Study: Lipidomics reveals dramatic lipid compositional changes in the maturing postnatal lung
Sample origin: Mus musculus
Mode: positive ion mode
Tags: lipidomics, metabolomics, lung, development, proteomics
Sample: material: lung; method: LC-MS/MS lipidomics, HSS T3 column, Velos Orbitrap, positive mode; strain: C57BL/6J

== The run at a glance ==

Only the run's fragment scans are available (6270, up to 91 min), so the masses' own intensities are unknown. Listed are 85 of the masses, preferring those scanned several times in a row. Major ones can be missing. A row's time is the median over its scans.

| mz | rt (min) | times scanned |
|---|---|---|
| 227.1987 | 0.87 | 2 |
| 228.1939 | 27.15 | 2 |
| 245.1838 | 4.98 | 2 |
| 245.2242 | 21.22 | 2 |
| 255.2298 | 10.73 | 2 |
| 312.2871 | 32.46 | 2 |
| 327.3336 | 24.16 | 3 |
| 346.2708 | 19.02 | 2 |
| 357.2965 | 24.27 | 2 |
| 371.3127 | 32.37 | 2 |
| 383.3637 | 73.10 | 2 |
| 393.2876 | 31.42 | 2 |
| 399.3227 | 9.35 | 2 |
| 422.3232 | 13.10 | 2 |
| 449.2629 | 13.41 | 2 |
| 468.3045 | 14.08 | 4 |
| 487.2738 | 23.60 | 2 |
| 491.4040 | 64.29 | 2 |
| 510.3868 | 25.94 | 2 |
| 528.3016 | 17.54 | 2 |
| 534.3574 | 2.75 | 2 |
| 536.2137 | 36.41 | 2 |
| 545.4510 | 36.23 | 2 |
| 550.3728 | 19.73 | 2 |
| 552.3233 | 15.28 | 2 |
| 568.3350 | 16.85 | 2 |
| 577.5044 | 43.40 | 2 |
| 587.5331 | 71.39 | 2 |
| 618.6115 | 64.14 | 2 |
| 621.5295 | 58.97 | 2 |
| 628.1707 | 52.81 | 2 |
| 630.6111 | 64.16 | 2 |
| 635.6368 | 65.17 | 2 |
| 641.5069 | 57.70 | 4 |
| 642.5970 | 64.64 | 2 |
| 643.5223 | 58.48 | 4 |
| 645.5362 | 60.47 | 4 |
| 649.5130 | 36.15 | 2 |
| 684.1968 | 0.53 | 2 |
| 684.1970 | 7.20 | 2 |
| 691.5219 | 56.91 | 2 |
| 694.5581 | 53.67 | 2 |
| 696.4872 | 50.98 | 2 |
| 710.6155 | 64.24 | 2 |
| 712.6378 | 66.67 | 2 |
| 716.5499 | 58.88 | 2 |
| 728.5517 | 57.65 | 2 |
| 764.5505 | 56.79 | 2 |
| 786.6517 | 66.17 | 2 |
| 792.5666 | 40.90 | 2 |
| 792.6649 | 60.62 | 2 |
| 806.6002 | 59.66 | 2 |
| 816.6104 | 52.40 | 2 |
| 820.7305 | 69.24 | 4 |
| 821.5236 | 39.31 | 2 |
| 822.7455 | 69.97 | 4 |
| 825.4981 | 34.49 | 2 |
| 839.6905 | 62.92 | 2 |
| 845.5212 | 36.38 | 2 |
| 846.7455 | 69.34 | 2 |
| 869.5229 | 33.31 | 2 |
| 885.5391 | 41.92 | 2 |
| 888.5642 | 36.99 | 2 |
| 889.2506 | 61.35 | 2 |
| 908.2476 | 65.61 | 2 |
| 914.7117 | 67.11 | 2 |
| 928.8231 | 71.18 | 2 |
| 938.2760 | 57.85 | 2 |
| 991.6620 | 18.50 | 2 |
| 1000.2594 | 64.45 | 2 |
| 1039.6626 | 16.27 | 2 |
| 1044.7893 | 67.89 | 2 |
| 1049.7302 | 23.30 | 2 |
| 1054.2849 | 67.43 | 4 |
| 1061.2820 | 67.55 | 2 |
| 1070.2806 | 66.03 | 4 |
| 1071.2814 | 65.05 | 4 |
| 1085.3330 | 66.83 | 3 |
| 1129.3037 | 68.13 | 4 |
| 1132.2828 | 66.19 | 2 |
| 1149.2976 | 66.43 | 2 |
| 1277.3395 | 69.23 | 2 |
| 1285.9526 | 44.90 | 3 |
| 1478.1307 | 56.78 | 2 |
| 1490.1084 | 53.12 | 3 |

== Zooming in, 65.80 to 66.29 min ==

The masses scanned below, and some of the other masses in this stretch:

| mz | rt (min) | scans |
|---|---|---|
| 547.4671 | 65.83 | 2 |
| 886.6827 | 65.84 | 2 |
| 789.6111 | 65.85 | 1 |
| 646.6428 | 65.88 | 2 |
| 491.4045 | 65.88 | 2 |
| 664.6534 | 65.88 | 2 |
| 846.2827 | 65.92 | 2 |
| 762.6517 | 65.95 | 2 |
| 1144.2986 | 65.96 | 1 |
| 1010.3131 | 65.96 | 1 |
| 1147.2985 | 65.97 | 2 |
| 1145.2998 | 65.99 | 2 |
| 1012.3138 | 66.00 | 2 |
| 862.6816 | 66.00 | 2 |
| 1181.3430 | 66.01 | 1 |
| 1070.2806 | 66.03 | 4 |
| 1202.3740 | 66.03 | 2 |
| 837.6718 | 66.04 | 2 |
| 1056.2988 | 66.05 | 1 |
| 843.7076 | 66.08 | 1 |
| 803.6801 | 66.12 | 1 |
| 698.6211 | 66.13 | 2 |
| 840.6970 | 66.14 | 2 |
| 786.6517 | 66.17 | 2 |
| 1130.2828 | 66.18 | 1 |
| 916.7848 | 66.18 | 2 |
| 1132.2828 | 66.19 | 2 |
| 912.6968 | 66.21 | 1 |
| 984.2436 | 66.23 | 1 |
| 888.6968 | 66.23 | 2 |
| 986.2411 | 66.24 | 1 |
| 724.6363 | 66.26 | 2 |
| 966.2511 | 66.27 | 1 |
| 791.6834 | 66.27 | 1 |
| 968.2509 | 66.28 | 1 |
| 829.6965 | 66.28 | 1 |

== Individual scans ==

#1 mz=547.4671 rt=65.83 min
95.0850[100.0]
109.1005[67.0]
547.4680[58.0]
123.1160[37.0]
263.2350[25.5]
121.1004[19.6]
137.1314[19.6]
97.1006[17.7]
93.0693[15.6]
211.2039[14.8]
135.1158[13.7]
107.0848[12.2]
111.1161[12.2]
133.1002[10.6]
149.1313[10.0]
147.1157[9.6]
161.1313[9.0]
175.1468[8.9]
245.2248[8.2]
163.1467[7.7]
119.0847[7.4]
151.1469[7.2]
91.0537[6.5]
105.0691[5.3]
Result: Composition C35H63O4+; not identified further. Class: Glycerolipids.

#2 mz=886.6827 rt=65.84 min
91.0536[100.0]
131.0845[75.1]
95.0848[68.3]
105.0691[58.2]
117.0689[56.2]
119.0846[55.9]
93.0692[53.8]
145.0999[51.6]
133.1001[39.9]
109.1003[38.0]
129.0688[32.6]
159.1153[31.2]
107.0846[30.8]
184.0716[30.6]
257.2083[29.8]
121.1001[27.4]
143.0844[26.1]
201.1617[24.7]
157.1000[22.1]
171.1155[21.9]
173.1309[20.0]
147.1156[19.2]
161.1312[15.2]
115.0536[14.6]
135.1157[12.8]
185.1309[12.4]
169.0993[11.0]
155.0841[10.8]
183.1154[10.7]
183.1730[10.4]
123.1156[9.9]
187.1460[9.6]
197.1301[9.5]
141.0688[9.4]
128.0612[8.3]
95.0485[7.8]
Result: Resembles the [M+NH4]+ spectrum of TG 58:11 (m/z 942.7545); the precursor differs by -C4H8. So [M+NH4]+ of C57H88O6. Probably C4H8 fewer (shorter chain); the site is not known.

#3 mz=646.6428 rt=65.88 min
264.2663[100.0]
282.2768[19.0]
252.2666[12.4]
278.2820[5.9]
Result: Level 3: Cer 18:1;O2/25:0 | C43H85NO3 | [M+H-H2O]+. Double-bond positions are not determined.

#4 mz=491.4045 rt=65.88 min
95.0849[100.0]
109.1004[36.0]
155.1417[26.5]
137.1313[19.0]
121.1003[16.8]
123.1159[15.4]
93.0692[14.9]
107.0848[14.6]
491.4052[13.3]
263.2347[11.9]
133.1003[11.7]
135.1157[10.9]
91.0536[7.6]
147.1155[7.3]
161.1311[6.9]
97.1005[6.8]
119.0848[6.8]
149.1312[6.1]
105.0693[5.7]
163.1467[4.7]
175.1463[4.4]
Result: Composition C31H55O4+; not identified further. Class: Glycerolipids.

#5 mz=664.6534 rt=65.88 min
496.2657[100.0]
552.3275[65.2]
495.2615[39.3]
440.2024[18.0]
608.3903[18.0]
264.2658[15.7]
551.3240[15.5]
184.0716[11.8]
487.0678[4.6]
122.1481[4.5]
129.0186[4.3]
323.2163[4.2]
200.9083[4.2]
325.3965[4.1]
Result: Tentative composition C43H86NO3+. Much of the strong signal is not assigned to this ion.

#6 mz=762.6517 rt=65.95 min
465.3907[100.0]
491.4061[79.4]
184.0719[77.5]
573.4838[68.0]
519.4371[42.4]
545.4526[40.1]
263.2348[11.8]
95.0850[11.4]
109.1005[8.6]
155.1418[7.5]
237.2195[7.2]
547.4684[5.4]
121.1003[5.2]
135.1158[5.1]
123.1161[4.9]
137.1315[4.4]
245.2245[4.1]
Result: [M+NH4]+ of TG 44:3, C47H84O6 (rule-based lipid annotation).

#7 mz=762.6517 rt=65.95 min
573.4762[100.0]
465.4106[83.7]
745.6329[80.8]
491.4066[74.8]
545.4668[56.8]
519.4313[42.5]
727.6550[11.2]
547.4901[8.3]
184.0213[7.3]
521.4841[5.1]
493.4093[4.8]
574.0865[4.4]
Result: Composition C47H88NO6+; not identified further. This scan alone may not settle the call.

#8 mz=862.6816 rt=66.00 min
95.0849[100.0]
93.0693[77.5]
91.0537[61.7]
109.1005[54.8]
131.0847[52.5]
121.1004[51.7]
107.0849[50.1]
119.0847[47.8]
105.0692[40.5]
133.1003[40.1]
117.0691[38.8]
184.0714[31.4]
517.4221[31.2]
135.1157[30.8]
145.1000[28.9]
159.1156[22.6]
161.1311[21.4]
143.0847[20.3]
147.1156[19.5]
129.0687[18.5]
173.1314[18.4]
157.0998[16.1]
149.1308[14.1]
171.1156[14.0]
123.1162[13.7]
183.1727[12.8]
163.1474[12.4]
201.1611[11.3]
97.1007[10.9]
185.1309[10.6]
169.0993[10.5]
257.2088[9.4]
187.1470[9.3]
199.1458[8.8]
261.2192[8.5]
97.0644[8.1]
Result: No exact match. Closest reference: TG 58:13 ([M+NH4]+ 938.7232), shifted by -76.0313 (-C6H4). Ion C55H92NO6+, neutral C55H88O6. Treat the relationship as a lead only.

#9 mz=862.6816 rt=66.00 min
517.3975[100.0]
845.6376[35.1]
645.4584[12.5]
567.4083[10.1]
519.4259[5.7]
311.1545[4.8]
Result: Tentative composition C55H92NO6+. This scan alone may not settle the call. Much of the strong signal is not assigned to this ion.

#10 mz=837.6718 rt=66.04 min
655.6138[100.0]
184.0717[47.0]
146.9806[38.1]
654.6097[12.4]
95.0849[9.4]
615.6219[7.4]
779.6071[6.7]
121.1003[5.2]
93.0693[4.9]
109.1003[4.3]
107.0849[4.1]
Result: Composition C47H95N2NaO6P+; not identified further.

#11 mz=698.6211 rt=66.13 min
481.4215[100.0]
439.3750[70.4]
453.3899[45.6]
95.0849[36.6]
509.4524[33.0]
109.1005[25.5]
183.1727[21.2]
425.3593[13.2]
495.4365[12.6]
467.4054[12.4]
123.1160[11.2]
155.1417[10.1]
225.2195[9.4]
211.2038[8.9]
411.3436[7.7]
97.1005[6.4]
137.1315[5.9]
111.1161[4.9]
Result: [M+NH4]+ of TG 39:0, C42H80O6 (rule-based lipid annotation). Sum composition; the individual chains are not resolved.

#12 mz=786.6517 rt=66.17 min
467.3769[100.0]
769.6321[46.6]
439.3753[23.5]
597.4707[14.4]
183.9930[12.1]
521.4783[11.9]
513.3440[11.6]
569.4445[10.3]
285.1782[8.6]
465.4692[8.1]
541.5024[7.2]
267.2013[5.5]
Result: Tentative composition C49H88NO6+. This scan alone may not settle the call.

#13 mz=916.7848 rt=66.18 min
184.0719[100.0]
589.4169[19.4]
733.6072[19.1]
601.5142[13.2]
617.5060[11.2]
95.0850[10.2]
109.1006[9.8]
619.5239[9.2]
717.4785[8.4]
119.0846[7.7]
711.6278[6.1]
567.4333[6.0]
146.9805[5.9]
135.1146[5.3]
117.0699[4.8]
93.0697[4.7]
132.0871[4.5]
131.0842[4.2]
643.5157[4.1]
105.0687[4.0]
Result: By mass alone: 119.0846 C9H11+, 109.1006 C8H13+, 95.0850 C7H11+.

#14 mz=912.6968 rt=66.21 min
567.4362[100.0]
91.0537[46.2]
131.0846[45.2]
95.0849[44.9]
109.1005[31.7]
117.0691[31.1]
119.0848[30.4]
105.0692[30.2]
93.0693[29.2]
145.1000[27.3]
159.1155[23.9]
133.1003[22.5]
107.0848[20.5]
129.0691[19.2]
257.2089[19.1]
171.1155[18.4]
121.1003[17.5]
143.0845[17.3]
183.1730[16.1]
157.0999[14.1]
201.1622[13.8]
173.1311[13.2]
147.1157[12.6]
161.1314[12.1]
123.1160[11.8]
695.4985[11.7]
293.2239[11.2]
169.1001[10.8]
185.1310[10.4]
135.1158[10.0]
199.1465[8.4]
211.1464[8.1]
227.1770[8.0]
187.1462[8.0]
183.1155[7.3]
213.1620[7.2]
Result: Level 3: TG 56:12 | C59H90O6 | [M+NH4]+. Sum composition; the individual chains are not resolved.

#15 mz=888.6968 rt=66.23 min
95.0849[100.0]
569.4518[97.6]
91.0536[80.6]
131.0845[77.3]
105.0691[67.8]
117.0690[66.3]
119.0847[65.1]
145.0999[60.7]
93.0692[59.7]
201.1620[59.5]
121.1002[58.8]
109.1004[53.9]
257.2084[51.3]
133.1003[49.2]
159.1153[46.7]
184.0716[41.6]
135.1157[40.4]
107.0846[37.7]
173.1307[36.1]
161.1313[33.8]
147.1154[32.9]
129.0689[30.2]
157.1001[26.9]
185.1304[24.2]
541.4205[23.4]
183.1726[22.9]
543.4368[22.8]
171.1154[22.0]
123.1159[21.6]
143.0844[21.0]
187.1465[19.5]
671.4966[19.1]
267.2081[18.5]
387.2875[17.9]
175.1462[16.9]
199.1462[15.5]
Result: Lipid: TG 54:10 (C57H90O6, [M+NH4]+). Sum composition; the individual chains are not resolved.

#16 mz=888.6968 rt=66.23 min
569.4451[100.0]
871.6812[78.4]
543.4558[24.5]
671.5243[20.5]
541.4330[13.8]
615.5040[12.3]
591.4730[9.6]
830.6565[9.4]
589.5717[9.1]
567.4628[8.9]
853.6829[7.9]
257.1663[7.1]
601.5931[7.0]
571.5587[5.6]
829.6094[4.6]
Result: Tentative composition C57H94NO6+. This scan alone may not settle the call.

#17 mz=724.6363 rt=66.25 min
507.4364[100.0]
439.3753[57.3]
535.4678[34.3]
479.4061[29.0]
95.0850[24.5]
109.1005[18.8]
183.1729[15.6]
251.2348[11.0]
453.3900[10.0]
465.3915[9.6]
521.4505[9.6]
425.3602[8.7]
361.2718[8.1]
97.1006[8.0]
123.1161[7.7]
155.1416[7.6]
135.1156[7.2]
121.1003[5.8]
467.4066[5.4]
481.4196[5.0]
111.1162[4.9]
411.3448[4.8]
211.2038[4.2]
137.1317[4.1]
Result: Level 3: TG 41:1 | C44H82O6 | [M+NH4]+.

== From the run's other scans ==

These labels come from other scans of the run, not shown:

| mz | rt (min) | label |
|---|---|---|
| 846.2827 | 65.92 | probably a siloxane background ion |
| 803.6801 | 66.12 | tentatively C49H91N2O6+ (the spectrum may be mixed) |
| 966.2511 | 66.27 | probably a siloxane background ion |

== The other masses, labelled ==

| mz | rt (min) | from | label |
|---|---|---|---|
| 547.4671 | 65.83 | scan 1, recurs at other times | C35H63O4+ (perhaps background, or a peak's tail) |
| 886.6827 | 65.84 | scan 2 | probably C57H88O6 [M+NH4]+ |
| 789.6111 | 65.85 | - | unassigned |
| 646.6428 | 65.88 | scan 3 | Cer 18:1;O2/25:0, C43H85NO3 [M+H-H2O]+ |
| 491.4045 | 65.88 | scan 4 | C31H55O4+ |
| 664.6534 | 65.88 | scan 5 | tentatively C43H86NO3+ (the spectrum may be mixed) |
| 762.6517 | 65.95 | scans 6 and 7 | TG 44:3, C47H84O6 [M+NH4]+ |
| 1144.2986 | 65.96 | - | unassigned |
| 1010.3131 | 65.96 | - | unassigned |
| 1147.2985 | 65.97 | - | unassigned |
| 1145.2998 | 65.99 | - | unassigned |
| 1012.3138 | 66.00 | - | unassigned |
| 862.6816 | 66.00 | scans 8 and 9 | probably C55H88O6 [M+NH4]+ |
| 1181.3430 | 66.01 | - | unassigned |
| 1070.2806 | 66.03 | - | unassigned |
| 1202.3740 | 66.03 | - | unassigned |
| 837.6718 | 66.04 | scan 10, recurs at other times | C47H95N2NaO6P+ (perhaps background, or a peak's tail) |
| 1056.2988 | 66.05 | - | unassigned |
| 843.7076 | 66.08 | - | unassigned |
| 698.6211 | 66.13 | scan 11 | TG 39:0, C42H80O6 [M+NH4]+ |
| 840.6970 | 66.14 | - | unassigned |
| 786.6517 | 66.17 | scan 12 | tentatively C49H88NO6+ |
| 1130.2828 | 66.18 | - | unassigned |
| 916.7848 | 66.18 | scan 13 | unassigned |
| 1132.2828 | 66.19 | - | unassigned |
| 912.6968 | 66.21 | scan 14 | TG 56:12, C59H90O6 [M+NH4]+ |
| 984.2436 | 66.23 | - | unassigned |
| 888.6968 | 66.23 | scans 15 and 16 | TG 54:10, C57H90O6 [M+NH4]+ |
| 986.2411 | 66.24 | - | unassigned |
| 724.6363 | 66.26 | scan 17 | TG 41:1, C44H82O6 [M+NH4]+ |
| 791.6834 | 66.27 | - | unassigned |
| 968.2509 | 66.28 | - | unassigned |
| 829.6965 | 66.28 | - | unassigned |